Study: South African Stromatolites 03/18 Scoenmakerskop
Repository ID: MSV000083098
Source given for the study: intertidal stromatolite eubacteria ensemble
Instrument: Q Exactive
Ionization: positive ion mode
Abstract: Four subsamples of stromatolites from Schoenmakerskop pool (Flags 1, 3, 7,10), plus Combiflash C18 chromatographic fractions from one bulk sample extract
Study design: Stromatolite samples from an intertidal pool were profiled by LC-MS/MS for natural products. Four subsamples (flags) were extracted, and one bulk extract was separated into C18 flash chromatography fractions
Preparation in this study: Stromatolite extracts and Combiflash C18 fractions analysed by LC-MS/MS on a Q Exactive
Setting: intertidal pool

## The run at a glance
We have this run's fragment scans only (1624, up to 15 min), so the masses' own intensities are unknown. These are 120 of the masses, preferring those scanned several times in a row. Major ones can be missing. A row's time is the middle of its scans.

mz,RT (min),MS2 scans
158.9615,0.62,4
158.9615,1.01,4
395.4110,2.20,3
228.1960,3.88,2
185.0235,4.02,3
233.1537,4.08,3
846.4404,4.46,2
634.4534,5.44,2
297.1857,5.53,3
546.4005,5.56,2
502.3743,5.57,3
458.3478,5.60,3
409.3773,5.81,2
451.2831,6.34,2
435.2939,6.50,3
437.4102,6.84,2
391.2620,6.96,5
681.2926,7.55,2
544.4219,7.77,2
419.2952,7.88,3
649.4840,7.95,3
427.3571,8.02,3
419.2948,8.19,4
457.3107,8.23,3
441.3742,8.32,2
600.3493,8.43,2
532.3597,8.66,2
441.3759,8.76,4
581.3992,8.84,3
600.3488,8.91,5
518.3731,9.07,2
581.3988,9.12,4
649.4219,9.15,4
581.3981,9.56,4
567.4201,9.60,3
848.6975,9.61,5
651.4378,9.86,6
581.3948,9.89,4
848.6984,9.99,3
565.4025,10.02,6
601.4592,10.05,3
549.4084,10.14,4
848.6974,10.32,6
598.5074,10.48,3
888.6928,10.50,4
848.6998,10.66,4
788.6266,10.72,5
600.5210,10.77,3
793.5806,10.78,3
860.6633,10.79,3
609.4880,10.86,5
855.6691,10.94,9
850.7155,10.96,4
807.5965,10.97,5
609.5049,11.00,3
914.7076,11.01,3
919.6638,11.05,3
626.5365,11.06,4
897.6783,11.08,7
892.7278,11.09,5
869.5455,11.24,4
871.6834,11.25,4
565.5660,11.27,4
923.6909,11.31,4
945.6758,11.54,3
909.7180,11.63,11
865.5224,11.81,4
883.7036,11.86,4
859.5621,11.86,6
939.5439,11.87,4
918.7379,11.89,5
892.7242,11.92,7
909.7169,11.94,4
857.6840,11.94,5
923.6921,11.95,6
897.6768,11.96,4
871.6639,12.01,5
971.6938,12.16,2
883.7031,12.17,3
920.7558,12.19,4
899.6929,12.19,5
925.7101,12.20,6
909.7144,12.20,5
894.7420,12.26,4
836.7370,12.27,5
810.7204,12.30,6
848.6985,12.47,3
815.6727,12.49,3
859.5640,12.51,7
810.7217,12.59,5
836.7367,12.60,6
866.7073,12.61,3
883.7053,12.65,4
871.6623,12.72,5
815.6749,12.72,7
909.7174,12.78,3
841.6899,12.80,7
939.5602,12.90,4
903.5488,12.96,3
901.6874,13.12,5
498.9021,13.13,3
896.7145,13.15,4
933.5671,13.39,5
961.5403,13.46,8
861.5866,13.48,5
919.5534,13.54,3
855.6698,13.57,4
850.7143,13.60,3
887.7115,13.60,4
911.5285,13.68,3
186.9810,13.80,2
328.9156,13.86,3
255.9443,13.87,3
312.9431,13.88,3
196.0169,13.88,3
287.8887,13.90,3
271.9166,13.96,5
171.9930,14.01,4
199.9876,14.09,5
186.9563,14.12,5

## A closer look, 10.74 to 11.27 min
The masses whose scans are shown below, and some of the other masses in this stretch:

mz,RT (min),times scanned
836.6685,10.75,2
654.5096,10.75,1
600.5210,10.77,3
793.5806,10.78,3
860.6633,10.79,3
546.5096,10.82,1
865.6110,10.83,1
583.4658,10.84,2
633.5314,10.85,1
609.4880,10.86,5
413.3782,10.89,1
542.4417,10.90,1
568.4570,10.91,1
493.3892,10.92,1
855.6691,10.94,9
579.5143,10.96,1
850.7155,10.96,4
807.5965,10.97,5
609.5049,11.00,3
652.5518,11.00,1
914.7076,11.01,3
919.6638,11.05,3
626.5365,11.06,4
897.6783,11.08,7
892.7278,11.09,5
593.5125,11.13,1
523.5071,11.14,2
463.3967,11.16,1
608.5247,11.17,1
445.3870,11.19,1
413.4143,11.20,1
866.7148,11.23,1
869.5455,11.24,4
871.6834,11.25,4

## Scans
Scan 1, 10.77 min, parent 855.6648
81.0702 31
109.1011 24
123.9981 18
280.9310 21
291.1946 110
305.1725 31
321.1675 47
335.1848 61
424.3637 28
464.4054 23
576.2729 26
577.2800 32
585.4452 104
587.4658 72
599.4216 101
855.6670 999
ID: By mass alone: 109.1011 C8H13+, 81.0702 C6H9+.

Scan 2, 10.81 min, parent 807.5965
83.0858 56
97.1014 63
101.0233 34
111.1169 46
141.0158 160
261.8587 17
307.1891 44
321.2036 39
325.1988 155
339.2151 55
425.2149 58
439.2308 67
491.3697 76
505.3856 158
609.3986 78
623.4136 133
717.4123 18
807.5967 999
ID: By mass alone: 111.1169 C8H15+, 101.0233 C4H5O3+, 97.1014 C7H13+, 83.0858 C6H11+.

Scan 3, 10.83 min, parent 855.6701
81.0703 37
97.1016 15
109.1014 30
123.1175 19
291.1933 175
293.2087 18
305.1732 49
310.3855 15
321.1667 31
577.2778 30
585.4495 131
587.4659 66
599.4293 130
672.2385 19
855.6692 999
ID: Ion formula probably C51H92NaO8+.
Annotated peaks: 855.6692 precursor; 599.4293 C35H60NaO6+; 585.4495 C35H62NaO5+; 321.1667 C16H26NaO5+; 305.1732 C16H26NaO4+; 293.2087 C16H30NaO3+; 291.1933 C16H28NaO3+; 123.1175 C9H15+; 109.1014 C8H13+; 97.1016 C7H13+; 81.0703 C6H9+

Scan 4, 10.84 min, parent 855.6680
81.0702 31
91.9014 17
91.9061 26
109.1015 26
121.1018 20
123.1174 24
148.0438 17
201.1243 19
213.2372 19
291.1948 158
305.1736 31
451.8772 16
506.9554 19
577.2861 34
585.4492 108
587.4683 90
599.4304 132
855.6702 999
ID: Ion formula probably C51H92NaO8+.
Annotated peaks: 855.6702 precursor; 599.4304 C35H60NaO6+; 587.4683 C37H63O5+; 585.4492 C35H62NaO5+; 305.1736 C16H26NaO4+; 291.1948 C18H27O3+; 201.1243 C12H18NaO+; 123.1174 C9H15+; 121.1018 C9H13+; 109.1015 C8H13+; 81.0702 C6H9+

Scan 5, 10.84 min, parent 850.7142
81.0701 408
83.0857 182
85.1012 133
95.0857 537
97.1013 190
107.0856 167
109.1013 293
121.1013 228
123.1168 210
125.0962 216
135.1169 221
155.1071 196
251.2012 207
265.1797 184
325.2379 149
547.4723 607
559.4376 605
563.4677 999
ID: Ion formula probably C51H96NO8+.
Annotated peaks: 563.4677 C35H63O5+; 547.4723 C35H63O4+; 325.2379 C19H33O4+; 265.1797 C16H25O3+; 251.2012 C16H27O2+; 155.1071 C9H15O2+; 135.1169 C10H15+; 125.0962 C8H13O+; 123.1168 C9H15+; 121.1013 C9H13+; 109.1013 C8H13+; 107.0856 C8H11+; 97.1013 C7H13+; 95.0857 C7H11+; 85.1012 C6H13+; 83.0857 C6H11+; 81.0701 C6H9+

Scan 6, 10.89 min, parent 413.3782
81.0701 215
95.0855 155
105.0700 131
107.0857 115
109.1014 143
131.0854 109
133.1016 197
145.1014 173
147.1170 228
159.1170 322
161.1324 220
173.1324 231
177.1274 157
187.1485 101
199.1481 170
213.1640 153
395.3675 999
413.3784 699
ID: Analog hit: 7alpha-Hydroxycholesterol | CC(C)CCCC(C)C1CCC2C3C(O)C=C4CC(O)CCC4(C)C3CCC12C | [M+H-H2O]+ | delta +28.0313 | +C2H4. Ion formula C29H49O+.
Annotated peaks: 413.3784 precursor; 395.3675 C29H47+ (loss of H2O); 213.1640 C16H21+; 199.1481 C15H19+; 187.1485 C14H19+; 177.1274 C12H17O+; 173.1324 C13H17+; 161.1324 C12H17+; 159.1170 C12H15+; 147.1170 C11H15+; 145.1014 C11H13+; 133.1016 C10H13+; 131.0854 C10H11+; 109.1014 C8H13+; 107.0857 C8H11+; 105.0700 C8H9+; 95.0855 C7H11+; 81.0701 C6H9+

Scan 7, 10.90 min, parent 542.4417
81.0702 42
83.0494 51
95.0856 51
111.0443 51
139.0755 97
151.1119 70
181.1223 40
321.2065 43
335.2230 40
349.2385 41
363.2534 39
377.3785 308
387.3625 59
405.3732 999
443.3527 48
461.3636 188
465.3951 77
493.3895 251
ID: Ion formula probably C31H60NO6+. Confidence 0.59.
Annotated peaks: 493.3895 C30H53O5+; 465.3951 C29H53O4+ (loss of C2H7NO2); 461.3636 C29H49O4+; 443.3527 C29H47O3+; 405.3732 C27H49O2+ (loss of C4H11NO4); 377.3785 C26H49O+ (loss of C5H11NO5); 181.1223 C11H17O2+; 151.1119 C10H15O+; 139.0755 C8H11O2+; 111.0443 C6H7O2+; 95.0856 C7H11+; 83.0494 C5H7O+; 81.0702 C6H9+

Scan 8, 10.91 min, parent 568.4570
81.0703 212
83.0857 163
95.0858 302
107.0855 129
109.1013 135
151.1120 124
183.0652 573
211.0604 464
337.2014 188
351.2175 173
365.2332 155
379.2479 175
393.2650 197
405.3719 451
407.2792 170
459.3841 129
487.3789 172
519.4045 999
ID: Ion formula probably C33H62NO6+. Confidence 0.60.
Annotated peaks: 519.4045 C32H55O5+; 487.3789 C31H51O4+; 459.3841 C30H51O3+; 405.3719 C27H49O2+ (loss of C6H13NO4); 211.0604 C10H11O5+; 183.0652 C9H11O4+; 151.1120 C10H15O+; 109.1013 C8H13+; 107.0855 C8H11+; 95.0858 C7H11+; 83.0857 C6H11+; 81.0703 C6H9+

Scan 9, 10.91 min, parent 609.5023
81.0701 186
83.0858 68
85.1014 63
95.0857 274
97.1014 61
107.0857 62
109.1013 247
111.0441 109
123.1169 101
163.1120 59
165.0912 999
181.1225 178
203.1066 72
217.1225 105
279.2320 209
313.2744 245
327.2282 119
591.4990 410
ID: By mass alone: 163.1120 C11H15O+, 123.1169 C9H15+, 111.0441 C6H7O2+, 109.1013 C8H13+, 107.0857 C8H11+, 97.1014 C7H13+, 95.0857 C7H11+, 85.1014 C6H13+, 83.0858 C6H11+, 81.0701 C6H9+.

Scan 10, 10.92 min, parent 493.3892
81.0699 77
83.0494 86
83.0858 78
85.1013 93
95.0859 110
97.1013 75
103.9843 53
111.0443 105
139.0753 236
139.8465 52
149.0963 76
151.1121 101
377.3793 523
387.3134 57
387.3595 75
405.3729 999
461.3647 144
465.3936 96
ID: Ion formula probably C30H53O5+. Confidence 0.84.
Annotated peaks: 465.3936 C29H53O4+ (loss of CO); 461.3647 C29H49O4+ (loss of CH4O); 405.3729 C27H49O2+ (loss of C3H4O3); 377.3793 C26H49O+ (loss of C4H4O4); 151.1121 C10H15O+; 149.0963 C10H13O+; 139.0753 C8H11O2+; 111.0443 C6H7O2+; 97.1013 C7H13+; 95.0859 C7H11+; 85.1013 C6H13+; 83.0858 C6H11+; 83.0494 C5H7O+; 81.0699 C6H9+

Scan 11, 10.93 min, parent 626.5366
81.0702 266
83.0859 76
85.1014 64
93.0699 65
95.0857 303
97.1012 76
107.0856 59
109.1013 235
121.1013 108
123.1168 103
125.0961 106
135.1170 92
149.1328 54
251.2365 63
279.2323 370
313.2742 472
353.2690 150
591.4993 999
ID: Ion formula probably C37H72NO6+.
Annotated peaks: 591.4993 C37H67O5+ (loss of H2O + NH3); 353.2690 C21H37O4+; 313.2742 C19H37O3+; 279.2323 C18H31O2+; 251.2365 C17H31O+; 149.1328 C11H17+; 135.1170 C10H15+; 125.0961 C8H13O+; 123.1168 C9H15+; 121.1013 C9H13+; 109.1013 C8H13+; 107.0856 C8H11+; 97.1012 C7H13+; 95.0857 C7H11+; 93.0699 C7H9+; 85.1014 C6H13+; 83.0859 C6H11+; 81.0702 C6H9+

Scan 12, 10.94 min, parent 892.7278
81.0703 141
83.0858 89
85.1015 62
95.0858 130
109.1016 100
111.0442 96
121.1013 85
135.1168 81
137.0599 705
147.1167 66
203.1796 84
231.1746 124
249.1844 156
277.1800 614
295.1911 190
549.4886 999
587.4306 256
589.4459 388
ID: Ion C53H98NO9+, likely [M+NH4]+ of C53H94O9; structure open. Confidence 0.93.
Annotated peaks: 589.4459 C36H61O6+; 549.4886 C35H65O4+; 295.1911 C17H27O4+; 277.1800 C17H25O3+; 249.1844 C16H25O2+; 231.1746 C16H23O+; 203.1796 C15H23+; 147.1167 C11H15+; 137.0599 C8H9O2+; 135.1168 C10H15+; 121.1013 C9H13+; 111.0442 C6H7O2+; 109.1016 C8H13+; 95.0858 C7H11+; 85.1015 C6H13+; 83.0858 C6H11+; 81.0703 C6H9+

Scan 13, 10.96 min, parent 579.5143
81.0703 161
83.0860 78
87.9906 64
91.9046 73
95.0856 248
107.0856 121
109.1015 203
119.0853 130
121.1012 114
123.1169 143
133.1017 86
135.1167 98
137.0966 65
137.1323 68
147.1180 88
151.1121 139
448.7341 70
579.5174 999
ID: Ion formula probably C40H67O2+. Confidence 0.61.
Possible structures for C40H66O2 [M+H]+ (probability): 0.11 CC(=CCO)CCC=C(C)CCC=C(C)CCC=C(C)CCC=C(C)CCC=C(C)CCC=C(C)CCC1OC1(C)C; 0.89 not listed
Annotated peaks: 579.5174 precursor; 151.1121 C10H15O+; 137.1323 C10H17+; 137.0966 C9H13O+; 135.1167 C10H15+; 133.1017 C10H13+; 123.1169 C9H15+; 121.1012 C9H13+; 119.0853 C9H11+; 109.1015 C8H13+; 107.0856 C8H11+; 95.0856 C7H11+; 83.0860 C6H11+; 81.0703 C6H9+

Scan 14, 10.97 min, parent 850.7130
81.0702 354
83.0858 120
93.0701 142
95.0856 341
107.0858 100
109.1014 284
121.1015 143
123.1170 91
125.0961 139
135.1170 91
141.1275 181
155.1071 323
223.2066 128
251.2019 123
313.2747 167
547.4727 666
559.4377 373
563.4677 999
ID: Ion formula probably C51H96NO8+.
Annotated peaks: 563.4677 C35H63O5+; 547.4727 C35H63O4+; 313.2747 C19H37O3+; 223.2066 C15H27O+; 155.1071 C9H15O2+; 141.1275 C9H17O+; 135.1170 C10H15+; 125.0961 C8H13O+; 123.1170 C9H15+; 121.1015 C9H13+; 109.1014 C8H13+; 107.0858 C8H11+; 95.0856 C7H11+; 93.0701 C7H9+; 83.0858 C6H11+; 81.0702 C6H9+

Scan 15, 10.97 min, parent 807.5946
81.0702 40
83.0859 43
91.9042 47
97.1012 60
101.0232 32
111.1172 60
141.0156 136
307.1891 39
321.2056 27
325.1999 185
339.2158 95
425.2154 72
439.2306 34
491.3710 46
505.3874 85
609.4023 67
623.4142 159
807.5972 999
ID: By mass alone: 111.1172 C8H15+, 101.0232 C4H5O3+, 97.1012 C7H13+, 83.0859 C6H11+, 81.0702 C6H9+.

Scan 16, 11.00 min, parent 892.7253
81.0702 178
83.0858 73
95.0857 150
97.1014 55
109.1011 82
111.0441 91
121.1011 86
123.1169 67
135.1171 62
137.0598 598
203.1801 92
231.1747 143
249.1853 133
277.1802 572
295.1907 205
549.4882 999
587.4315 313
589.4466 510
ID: Ion C53H98NO9+, likely [M+NH4]+ of C53H94O9; structure open. Confidence 0.94.
Annotated peaks: 589.4466 C36H61O6+; 549.4882 C35H65O4+; 295.1907 C17H27O4+; 277.1802 C17H25O3+; 249.1853 C16H25O2+; 231.1747 C16H23O+; 203.1801 C15H23+; 137.0598 C8H9O2+; 135.1171 C10H15+; 123.1169 C9H15+; 121.1011 C9H13+; 111.0441 C6H7O2+; 109.1011 C8H13+; 97.1014 C7H13+; 95.0857 C7H11+; 83.0858 C6H11+; 81.0702 C6H9+

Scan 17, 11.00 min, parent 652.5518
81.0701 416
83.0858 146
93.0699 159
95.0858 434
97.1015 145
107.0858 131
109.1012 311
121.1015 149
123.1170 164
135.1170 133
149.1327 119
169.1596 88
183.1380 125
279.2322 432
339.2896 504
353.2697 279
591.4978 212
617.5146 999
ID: Ion formula probably C39H74NO6+.
Annotated peaks: 617.5146 C39H69O5+ (loss of H2O + NH3); 591.4978 C37H67O5+ (loss of C2H7NO); 353.2697 C21H37O4+; 339.2896 C21H39O3+; 279.2322 C18H31O2+; 183.1380 C11H19O2+; 169.1596 C11H21O+; 149.1327 C11H17+; 135.1170 C10H15+; 123.1170 C9H15+; 121.1015 C9H13+; 109.1012 C8H13+; 107.0858 C8H11+; 97.1015 C7H13+; 95.0858 C7H11+; 93.0699 C7H9+; 83.0858 C6H11+; 81.0701 C6H9+

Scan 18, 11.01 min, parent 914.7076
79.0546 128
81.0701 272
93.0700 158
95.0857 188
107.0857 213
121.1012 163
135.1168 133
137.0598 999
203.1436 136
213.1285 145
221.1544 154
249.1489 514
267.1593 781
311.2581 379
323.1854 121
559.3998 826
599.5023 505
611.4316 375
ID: The ion is C53H97NNaO9+. This ion alone may not settle the call. Confidence 0.92.
Annotated peaks: 559.3998 C34H55O6+; 323.1854 C18H27O5+; 311.2581 C19H35O3+; 267.1593 C15H23O4+; 249.1489 C15H21O3+; 221.1544 C14H21O2+; 213.1285 C15H17O+; 203.1436 C14H19O+; 137.0598 C8H9O2+; 135.1168 C10H15+; 121.1012 C9H13+; 107.0857 C8H11+; 95.0857 C7H11+; 93.0700 C7H9+; 81.0701 C6H9+; 79.0546 C6H7+

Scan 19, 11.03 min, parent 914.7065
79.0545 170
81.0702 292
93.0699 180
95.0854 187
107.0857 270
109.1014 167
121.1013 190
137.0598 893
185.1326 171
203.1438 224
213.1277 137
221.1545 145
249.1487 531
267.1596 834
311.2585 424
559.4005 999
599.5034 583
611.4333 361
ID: Ion formula probably C53H97NNaO9+. This ion alone may not settle the call. Confidence 0.87.
Annotated peaks: 559.4005 C34H55O6+; 311.2585 C19H35O3+; 267.1596 C15H23O4+; 249.1487 C15H21O3+; 221.1545 C14H21O2+; 213.1277 C15H17O+; 203.1438 C14H19O+; 185.1326 C14H17+; 137.0598 C8H9O2+; 121.1013 C9H13+; 109.1014 C8H13+; 107.0857 C8H11+; 95.0854 C7H11+; 93.0699 C7H9+; 81.0702 C6H9+; 79.0545 C6H7+

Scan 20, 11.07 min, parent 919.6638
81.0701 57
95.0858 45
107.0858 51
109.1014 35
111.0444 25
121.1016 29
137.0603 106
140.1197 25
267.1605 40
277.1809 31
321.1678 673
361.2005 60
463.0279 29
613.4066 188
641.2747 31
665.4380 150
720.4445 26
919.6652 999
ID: Comes out with scan 12, and together they fit one molecule, C53H94O9, as [M+NH4]+ there and [M+2Na-H]+ here. Without that clue: By mass alone: 137.0603 C8H9O2+, 109.1014 C8H13+, 107.0858 C8H11+, 95.0858 C7H11+, 81.0701 C6H9+.

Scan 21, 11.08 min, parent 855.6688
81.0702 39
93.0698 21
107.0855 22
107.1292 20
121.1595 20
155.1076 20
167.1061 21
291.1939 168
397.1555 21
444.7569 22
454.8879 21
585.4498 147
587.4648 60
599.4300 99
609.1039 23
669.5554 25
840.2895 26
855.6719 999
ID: By mass alone: 107.0855 C8H11+, 93.0698 C7H9+, 81.0702 C6H9+.

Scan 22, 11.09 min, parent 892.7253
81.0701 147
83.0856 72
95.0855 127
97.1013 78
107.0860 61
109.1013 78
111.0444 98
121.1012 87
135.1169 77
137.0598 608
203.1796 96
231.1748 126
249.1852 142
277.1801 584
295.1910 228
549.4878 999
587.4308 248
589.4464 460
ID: Ion C53H98NO9+, likely [M+NH4]+ of C53H94O9; structure open. Confidence 0.94.
Annotated peaks: 589.4464 C36H61O6+; 549.4878 C35H65O4+; 295.1910 C17H27O4+; 277.1801 C17H25O3+; 249.1852 C16H25O2+; 231.1748 C16H23O+; 203.1796 C15H23+; 137.0598 C8H9O2+; 135.1169 C10H15+; 121.1012 C9H13+; 111.0444 C6H7O2+; 109.1013 C8H13+; 107.0860 C8H11+; 97.1013 C7H13+; 95.0855 C7H11+; 83.0856 C6H11+; 81.0701 C6H9+

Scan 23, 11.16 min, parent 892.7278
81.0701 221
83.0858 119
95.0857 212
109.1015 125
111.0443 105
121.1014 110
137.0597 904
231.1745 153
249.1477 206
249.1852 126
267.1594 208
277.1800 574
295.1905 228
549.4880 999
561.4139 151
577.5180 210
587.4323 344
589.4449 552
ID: Ion C53H98NO9+, likely [M+NH4]+ of C53H94O9; structure open. Confidence 0.93.
Annotated peaks: 589.4449 C36H61O6+; 577.5180 C37H69O4+; 561.4139 C34H57O6+; 549.4880 C35H65O4+; 295.1905 C17H27O4+; 277.1800 C17H25O3+; 267.1594 C15H23O4+; 249.1852 C16H25O2+; 231.1745 C16H23O+; 137.0597 C8H9O2+; 121.1014 C9H13+; 111.0443 C6H7O2+; 109.1015 C8H13+; 95.0857 C7H11+; 83.0858 C6H11+; 81.0701 C6H9+

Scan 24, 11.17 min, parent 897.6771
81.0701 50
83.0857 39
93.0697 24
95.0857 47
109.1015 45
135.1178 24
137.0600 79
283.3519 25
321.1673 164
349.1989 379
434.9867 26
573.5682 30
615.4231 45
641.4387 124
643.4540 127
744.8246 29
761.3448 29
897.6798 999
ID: Ion formula probably C62H89O4+. This ion alone may not settle the call.

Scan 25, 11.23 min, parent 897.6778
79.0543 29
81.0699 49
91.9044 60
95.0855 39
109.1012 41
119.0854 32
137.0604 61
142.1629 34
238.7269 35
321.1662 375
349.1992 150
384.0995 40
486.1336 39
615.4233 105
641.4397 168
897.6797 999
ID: Ion formula probably C62H89O4+. This ion alone may not settle the call.

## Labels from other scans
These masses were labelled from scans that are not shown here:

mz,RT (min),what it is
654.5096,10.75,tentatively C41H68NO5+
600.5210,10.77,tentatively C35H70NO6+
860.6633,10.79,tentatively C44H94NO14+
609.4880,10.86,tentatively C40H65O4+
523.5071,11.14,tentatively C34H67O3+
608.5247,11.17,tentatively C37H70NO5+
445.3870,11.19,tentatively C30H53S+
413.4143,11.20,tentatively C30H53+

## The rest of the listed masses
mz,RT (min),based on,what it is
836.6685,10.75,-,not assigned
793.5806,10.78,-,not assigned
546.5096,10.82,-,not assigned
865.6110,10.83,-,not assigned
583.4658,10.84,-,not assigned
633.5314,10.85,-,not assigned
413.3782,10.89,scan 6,C29H49O+
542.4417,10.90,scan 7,tentatively C31H60NO6+
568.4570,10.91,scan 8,tentatively C33H62NO6+
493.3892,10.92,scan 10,tentatively C30H53O5+
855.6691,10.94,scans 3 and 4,tentatively C51H92NaO8+
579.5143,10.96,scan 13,tentatively C40H67O2+
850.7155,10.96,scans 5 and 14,tentatively C51H96NO8+
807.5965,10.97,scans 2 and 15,not assigned
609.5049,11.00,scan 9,not assigned
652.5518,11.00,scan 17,tentatively C39H74NO6+
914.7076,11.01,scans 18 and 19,probably C53H97NNaO9+
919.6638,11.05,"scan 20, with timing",probably [M+2Na-H]+ of the molecule that gives 892.7278 (C53H94O9)
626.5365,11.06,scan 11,tentatively C37H72NO6+
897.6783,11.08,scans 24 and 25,tentatively C62H89O4+
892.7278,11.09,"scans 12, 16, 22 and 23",probably C53H94O9 [M+NH4]+
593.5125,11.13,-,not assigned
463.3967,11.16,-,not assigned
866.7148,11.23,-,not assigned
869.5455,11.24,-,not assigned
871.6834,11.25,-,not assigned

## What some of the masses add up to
- At 11.09 min, 2 masses probably come from one molecule, C53H94O9: 892.7278 [M+NH4]+ and 919.6638 [M+2Na-H]+.